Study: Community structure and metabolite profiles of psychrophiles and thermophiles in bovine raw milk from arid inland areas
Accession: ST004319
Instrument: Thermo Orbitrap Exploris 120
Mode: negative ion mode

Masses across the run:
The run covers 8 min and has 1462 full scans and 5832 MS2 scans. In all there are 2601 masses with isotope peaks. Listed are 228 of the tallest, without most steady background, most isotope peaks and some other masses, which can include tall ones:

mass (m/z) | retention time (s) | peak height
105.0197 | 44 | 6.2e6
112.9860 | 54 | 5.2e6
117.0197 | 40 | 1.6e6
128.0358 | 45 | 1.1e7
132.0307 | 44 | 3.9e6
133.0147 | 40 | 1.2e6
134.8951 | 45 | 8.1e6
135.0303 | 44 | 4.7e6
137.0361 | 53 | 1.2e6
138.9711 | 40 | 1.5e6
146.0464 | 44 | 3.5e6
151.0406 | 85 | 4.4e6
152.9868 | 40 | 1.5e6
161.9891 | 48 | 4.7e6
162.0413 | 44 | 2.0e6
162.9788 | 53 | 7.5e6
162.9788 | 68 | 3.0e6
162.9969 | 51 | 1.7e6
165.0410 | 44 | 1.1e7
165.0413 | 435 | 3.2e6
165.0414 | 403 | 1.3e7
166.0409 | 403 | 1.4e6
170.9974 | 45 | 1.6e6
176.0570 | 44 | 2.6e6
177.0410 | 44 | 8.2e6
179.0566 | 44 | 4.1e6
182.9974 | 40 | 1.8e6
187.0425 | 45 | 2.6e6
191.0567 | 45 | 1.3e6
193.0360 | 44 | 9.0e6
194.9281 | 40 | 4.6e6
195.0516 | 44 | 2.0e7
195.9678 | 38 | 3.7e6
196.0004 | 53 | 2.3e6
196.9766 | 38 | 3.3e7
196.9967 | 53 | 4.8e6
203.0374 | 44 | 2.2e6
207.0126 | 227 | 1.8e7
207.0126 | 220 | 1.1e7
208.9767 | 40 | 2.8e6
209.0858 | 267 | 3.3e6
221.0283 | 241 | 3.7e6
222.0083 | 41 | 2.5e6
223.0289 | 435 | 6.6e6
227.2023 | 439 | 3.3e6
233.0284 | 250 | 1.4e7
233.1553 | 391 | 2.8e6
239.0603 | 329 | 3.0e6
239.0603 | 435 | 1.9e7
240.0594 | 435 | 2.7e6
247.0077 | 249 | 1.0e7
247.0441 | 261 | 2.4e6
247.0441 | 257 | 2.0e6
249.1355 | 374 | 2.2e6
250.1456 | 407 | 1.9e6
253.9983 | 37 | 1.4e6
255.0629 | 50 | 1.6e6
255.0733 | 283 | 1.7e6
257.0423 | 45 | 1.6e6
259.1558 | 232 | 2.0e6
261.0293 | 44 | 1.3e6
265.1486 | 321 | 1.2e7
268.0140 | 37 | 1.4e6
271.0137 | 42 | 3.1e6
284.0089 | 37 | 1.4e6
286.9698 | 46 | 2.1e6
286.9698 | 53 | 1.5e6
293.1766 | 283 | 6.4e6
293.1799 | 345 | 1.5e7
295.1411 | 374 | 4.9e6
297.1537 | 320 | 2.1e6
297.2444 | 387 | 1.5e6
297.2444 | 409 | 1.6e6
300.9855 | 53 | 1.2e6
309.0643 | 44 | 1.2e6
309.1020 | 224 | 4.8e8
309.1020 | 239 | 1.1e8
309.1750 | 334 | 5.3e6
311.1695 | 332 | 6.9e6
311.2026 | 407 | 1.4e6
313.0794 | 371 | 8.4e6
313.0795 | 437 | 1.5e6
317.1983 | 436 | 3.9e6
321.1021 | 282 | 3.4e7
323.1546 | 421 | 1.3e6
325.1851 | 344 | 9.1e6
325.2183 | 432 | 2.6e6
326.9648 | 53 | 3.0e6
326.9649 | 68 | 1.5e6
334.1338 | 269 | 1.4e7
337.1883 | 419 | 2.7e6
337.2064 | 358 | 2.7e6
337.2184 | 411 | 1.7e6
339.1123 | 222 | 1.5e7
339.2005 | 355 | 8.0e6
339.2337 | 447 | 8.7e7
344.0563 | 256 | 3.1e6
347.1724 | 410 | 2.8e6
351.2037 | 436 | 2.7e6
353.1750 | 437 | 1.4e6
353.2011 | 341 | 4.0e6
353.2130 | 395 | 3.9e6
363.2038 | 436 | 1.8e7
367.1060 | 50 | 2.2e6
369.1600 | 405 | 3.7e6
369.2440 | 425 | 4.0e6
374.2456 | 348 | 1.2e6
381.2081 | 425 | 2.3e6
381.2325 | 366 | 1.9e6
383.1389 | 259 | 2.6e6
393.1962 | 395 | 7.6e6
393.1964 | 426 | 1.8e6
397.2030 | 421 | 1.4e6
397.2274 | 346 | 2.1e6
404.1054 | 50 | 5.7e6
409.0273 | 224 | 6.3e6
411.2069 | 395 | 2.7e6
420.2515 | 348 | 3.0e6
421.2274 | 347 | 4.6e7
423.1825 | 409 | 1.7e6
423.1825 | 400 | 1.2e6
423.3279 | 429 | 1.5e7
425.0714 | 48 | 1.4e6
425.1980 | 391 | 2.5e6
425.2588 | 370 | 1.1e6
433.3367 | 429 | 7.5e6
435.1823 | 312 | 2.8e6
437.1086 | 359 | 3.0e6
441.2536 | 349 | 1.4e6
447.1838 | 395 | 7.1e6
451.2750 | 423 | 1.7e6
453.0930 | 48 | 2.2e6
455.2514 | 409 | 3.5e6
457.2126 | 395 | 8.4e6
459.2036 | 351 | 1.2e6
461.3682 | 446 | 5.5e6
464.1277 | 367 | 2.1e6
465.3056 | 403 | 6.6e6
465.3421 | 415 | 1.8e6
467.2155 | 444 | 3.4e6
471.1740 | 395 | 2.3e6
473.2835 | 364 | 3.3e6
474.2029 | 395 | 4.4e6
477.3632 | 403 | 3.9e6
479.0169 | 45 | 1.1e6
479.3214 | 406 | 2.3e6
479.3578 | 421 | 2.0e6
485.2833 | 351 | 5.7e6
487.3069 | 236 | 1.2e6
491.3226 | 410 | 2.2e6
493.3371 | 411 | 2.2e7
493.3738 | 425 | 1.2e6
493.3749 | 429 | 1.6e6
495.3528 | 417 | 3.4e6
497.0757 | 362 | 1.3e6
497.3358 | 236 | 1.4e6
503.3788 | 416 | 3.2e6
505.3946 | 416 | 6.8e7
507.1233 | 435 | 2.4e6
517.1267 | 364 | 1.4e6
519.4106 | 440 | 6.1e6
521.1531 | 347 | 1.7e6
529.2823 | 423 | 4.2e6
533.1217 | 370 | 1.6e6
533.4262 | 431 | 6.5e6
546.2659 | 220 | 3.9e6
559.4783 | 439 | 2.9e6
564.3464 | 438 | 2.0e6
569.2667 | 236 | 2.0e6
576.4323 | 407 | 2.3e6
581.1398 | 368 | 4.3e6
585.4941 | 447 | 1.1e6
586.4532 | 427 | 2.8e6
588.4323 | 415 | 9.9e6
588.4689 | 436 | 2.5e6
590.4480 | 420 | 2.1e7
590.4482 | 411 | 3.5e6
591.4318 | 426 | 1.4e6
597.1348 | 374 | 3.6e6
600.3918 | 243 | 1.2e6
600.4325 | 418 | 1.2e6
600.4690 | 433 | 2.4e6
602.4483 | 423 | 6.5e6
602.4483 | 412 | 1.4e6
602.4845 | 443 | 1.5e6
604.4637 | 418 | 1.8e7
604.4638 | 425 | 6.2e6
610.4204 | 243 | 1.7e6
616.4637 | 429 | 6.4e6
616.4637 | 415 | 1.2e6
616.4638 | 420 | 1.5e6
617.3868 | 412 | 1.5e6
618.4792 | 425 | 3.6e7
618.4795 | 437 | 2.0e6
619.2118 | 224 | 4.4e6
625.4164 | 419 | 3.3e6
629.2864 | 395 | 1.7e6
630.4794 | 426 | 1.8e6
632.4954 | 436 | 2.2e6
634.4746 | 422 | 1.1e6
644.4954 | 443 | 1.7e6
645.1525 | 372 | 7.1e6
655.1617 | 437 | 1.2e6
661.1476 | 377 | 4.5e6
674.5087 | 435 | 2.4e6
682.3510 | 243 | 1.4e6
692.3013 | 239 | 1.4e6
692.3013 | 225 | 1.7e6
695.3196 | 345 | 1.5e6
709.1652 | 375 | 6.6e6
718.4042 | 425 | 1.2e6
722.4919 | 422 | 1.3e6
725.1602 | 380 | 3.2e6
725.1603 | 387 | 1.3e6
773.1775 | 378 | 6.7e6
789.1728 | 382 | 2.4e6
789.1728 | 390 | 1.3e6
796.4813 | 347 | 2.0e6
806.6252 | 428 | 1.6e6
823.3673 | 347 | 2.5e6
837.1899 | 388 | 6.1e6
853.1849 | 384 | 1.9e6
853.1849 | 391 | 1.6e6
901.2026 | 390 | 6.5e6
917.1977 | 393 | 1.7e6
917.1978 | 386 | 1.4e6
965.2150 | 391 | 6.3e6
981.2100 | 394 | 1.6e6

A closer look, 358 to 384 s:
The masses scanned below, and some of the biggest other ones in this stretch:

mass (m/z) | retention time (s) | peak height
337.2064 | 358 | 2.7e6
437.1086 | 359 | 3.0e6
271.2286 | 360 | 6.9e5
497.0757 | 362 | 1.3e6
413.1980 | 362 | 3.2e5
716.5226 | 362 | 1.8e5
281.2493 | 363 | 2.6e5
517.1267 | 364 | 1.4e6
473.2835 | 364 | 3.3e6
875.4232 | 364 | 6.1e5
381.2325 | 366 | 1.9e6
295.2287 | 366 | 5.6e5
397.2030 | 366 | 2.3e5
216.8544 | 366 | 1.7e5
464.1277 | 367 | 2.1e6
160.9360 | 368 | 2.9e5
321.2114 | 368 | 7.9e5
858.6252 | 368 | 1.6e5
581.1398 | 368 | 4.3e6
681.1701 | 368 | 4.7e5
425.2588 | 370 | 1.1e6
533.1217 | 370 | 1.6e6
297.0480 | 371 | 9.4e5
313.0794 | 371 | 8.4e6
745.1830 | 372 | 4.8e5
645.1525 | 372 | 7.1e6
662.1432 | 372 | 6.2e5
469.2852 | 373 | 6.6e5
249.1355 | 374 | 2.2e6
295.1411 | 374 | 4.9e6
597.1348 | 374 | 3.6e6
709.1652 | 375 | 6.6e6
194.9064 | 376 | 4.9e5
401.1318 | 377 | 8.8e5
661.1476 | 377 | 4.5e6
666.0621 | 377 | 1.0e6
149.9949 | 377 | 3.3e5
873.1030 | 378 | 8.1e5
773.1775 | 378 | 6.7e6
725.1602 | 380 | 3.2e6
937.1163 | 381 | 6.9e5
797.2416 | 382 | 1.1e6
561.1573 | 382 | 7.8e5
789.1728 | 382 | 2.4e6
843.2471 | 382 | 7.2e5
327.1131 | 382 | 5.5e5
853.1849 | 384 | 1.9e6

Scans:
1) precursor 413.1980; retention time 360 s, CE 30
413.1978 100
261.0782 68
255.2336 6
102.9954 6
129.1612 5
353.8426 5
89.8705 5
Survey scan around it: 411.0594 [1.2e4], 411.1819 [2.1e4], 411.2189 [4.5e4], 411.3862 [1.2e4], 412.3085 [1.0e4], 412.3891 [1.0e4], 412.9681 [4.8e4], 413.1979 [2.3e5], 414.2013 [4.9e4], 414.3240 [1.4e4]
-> Best ion formula, uncertain: C24H29O6-. Estimated probability 0.73.
Peaks:
  m/z 261.0782 C14H13O5-
  m/z 413.1978 precursor

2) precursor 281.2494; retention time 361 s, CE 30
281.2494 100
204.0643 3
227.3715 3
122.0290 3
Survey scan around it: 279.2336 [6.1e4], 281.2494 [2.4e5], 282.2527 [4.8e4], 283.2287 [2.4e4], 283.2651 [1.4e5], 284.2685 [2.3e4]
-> Ion formula C18H33O2-; adduct and structure open. A better scan would help confirm this.

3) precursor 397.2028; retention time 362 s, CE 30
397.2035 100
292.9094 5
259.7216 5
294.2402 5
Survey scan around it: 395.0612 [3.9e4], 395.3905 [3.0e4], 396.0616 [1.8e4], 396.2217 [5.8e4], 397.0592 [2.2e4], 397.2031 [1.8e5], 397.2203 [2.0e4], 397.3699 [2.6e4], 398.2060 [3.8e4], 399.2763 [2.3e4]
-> Best ion formula, uncertain: C24H29O5-.

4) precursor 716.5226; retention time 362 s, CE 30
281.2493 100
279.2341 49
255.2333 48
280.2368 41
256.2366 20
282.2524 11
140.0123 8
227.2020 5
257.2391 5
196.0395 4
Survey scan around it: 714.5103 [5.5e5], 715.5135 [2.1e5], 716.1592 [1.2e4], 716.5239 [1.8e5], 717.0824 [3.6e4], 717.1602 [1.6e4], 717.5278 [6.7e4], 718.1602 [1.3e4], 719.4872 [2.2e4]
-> Fragments are those of a phosphatidylethanolamine. Mass fits PE 16:0_18:1, C39H76NO8P, as [M-H]-. Double-bond positions are not determined.
Peaks:
  m/z 140.0123 C2H7NO4P-
  m/z 196.0395 C5H11NO5P-
  m/z 227.2020 C14H27O2-
  m/z 255.2333 C16H31O2-
  m/z 279.2341 C18H31O2-
  m/z 281.2493 C18H33O2-

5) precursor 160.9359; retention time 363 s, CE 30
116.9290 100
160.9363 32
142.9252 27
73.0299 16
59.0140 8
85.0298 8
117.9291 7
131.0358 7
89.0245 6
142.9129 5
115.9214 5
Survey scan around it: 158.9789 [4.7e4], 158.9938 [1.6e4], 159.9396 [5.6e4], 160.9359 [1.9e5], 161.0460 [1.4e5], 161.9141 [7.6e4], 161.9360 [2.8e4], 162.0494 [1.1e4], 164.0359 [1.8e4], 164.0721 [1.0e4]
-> Likely inorganic or metal-containing ion. Estimated probability 0.80.

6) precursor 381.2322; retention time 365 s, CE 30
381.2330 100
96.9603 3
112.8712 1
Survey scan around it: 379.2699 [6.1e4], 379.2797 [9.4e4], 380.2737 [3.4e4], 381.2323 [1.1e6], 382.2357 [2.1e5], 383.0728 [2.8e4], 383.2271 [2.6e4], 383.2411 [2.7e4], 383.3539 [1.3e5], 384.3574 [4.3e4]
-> Ion C18H37O6S-, likely [M-H]- of C18H38O6S; structure open. A better scan would help confirm this. Estimated probability 0.71.
Candidates for C18H38O6S [M-H]-, with the chance of each:
  8-(8-ethoxyoctoxy)octyl hydrogen sulfate, CCOCCCCCCCCOCCCCCCCCOS(=O)(=O)O (0.06)
  2,2-dihydroxyoctadecyl hydrogen sulfate, CCCCCCCCCCCCCCCCC(O)(O)COS(=O)(=O)O (0.03)
  [(9S,10S)-9,10-dihydroxyoctadecyl] hydrogen sulfate, CCCCCCCCC(O)C(O)CCCCCCCCOS(=O)(=O)O (0.03)
  none of these (0.88)
Peaks:
  m/z 96.9603 HO4S-
  m/z 381.2330 precursor

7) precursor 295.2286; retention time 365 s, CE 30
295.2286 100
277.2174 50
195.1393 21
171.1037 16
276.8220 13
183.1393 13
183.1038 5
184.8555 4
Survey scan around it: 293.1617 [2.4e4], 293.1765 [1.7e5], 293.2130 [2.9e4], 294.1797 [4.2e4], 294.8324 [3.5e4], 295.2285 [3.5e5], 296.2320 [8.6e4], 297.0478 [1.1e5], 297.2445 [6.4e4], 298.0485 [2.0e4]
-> A weak lead: FA 18:2;O, C18H32O3, [M-H]-. Estimated probability 0.56.
Peaks:
  m/z 171.1037 C9H15O3-
  m/z 183.1038 C10H15O3-
  m/z 183.1393 C11H19O2-
  m/z 195.1393 C12H19O2-
  m/z 277.2174 C18H29O2- (loss of H2O)
  m/z 295.2286 precursor

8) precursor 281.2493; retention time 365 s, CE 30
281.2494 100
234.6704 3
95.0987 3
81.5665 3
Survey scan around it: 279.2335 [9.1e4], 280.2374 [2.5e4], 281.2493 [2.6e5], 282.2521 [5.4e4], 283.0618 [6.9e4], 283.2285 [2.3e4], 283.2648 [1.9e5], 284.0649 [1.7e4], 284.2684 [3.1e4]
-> Ion formula C18H33O2-; adduct and structure open. A better scan would help confirm this.

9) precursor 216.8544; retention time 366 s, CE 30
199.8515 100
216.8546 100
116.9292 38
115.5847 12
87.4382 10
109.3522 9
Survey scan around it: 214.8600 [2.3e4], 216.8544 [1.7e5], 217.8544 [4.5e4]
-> Likely inorganic or metal-containing ion. Estimated probability 0.80.

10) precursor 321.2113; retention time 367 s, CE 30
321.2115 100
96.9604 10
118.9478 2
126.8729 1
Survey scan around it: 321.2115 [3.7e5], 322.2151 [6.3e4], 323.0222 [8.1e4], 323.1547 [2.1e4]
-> Ion C16H33O4S-, likely [M-H]- of C16H34O4S; structure open. Estimated probability 0.71. Likely class: Organic sulfuric acids and derivatives.
Candidates for C16H34O4S [M-H]-, with the chance of each:
  Hexadecyl sulfate, CCCCCCCCCCCCCCCCOS(=O)(=O)O (0.29)
  2-hexyldecyl hydrogen sulfate, CCCCCCCCC(CCCCCC)COS(=O)(=O)O (0.05)
  hexadecan-2-yl hydrogen sulfate, CCCCCCCCCCCCCCC(C)OS(=O)(=O)O (0.04)
  7-methylpentadecyl hydrogen sulfate, CCCCCCCCC(C)CCCCCCOS(=O)(=O)O (0.04)
  hexadecan-7-yl hydrogen sulfate, CCCCCCCCCC(CCCCCC)OS(=O)(=O)O (0.04)
  none of these (0.54)
Peaks:
  m/z 96.9604 HO4S-
  m/z 321.2115 precursor

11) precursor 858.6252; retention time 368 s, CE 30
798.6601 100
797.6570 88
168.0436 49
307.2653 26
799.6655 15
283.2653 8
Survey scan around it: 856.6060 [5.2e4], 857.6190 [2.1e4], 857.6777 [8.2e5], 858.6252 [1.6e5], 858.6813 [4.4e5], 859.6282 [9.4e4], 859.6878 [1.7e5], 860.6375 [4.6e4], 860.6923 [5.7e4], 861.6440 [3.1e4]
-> Best ion formula, uncertain: C47H89NO10P-. The spectrum may be mixed.

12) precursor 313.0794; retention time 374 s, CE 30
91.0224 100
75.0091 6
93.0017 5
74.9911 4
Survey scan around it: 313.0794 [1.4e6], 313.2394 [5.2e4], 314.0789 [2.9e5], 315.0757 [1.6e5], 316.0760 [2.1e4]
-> Ranked ion formulas (unconfirmed): C11H21O6S2-, score 0.85. The first would be C11H22O6S2 as [M-H]-. Under C11H21O6S2-: assigned product ions: 93.0017 C2H5O2S-, 91.0224 C3H7OS-, 75.0091 C2H3O3-, 74.9911 C2H3OS-.

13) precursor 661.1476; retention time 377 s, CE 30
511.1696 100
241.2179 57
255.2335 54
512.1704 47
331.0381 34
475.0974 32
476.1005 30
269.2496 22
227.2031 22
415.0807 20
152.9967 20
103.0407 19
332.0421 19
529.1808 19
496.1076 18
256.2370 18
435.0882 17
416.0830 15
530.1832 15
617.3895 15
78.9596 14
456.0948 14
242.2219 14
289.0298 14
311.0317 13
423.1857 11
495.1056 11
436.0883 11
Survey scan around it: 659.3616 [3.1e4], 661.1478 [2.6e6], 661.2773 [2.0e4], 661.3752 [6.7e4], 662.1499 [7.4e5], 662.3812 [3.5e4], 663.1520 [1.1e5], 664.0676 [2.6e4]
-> No annotation.

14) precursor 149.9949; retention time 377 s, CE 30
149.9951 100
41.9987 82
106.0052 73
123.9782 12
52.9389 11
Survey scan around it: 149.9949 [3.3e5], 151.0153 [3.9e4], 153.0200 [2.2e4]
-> Best ion formula, uncertain: C5N3O3-.

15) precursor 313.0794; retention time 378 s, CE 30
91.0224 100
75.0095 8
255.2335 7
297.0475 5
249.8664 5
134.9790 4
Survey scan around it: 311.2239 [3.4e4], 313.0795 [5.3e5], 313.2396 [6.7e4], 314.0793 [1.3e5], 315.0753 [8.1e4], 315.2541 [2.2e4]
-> Ranked ion formulas (unconfirmed): C11H21O6S2-, score 0.22.

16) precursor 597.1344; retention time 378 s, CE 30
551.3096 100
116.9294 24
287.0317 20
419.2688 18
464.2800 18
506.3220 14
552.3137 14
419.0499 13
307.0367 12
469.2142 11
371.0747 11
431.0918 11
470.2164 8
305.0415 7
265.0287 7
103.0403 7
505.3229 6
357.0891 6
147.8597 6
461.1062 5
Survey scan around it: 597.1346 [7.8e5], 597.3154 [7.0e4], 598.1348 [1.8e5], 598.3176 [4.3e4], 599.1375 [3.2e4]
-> Best ion formula, uncertain: C34H26ClO8-. This ion alone may not settle the call. Some main peaks are unassigned, so the spectrum may be mixed.

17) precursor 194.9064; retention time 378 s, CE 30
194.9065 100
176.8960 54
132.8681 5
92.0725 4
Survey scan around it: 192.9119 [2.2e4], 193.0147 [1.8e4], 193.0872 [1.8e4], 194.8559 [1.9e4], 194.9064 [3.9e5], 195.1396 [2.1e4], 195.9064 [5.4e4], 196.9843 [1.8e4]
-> Likely inorganic or metal-containing ion. A better scan would help confirm this. Estimated probability 0.78.

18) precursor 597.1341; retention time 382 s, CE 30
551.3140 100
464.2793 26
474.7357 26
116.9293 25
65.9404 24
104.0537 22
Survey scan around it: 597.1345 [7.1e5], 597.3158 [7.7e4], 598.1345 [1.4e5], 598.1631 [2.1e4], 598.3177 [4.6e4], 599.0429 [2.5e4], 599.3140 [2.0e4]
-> Ion formula C34H26ClO8-; adduct and structure open. This ion alone may not settle the call. Some main peaks are unassigned, so the spectrum may be mixed.

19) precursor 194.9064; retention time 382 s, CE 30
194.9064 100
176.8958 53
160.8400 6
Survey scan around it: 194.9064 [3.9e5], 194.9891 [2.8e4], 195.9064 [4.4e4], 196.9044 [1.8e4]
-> Likely inorganic or metal-containing ion. Estimated probability 0.80.

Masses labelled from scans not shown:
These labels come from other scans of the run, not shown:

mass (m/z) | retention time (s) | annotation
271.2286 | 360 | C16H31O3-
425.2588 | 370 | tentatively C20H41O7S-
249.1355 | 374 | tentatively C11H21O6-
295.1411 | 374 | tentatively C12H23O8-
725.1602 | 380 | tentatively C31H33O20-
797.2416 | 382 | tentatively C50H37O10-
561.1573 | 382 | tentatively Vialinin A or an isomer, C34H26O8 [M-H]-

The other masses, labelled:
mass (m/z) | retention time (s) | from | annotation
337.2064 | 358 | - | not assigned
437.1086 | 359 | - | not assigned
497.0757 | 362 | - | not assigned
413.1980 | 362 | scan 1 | tentatively C24H29O6-
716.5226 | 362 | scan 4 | PE 16:0_18:1, C39H76NO8P [M-H]-
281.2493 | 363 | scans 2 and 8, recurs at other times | probably C18H33O2- (perhaps background, or a peak's tail)
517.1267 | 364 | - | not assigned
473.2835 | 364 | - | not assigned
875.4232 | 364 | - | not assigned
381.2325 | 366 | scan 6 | probably C18H38O6S [M-H]-
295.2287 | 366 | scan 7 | tentatively FA 18:2;O, C18H32O3 [M-H]-
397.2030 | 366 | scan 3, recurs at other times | tentatively C24H29O5- (perhaps background, or a peak's tail)
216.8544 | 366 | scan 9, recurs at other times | probably an inorganic or metal-containing ion (perhaps background, or a peak's tail)
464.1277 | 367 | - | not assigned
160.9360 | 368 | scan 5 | probably an inorganic or metal-containing ion
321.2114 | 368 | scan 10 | probably C16H34O4S [M-H]-
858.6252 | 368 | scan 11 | tentatively C47H89NO10P- (the spectrum may be mixed)
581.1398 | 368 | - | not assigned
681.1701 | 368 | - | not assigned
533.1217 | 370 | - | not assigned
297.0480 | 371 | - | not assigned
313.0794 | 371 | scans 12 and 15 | not assigned
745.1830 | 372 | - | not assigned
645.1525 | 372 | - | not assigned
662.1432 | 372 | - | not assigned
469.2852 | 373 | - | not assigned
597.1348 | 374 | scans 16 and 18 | tentatively C34H26ClO8- (the spectrum may be mixed)
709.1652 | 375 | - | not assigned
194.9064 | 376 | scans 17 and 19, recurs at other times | probably an inorganic or metal-containing ion (perhaps background, or a peak's tail)
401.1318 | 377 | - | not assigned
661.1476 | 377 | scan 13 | not assigned
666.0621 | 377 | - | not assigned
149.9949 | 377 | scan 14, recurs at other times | tentatively C5N3O3- (perhaps background, or a peak's tail)
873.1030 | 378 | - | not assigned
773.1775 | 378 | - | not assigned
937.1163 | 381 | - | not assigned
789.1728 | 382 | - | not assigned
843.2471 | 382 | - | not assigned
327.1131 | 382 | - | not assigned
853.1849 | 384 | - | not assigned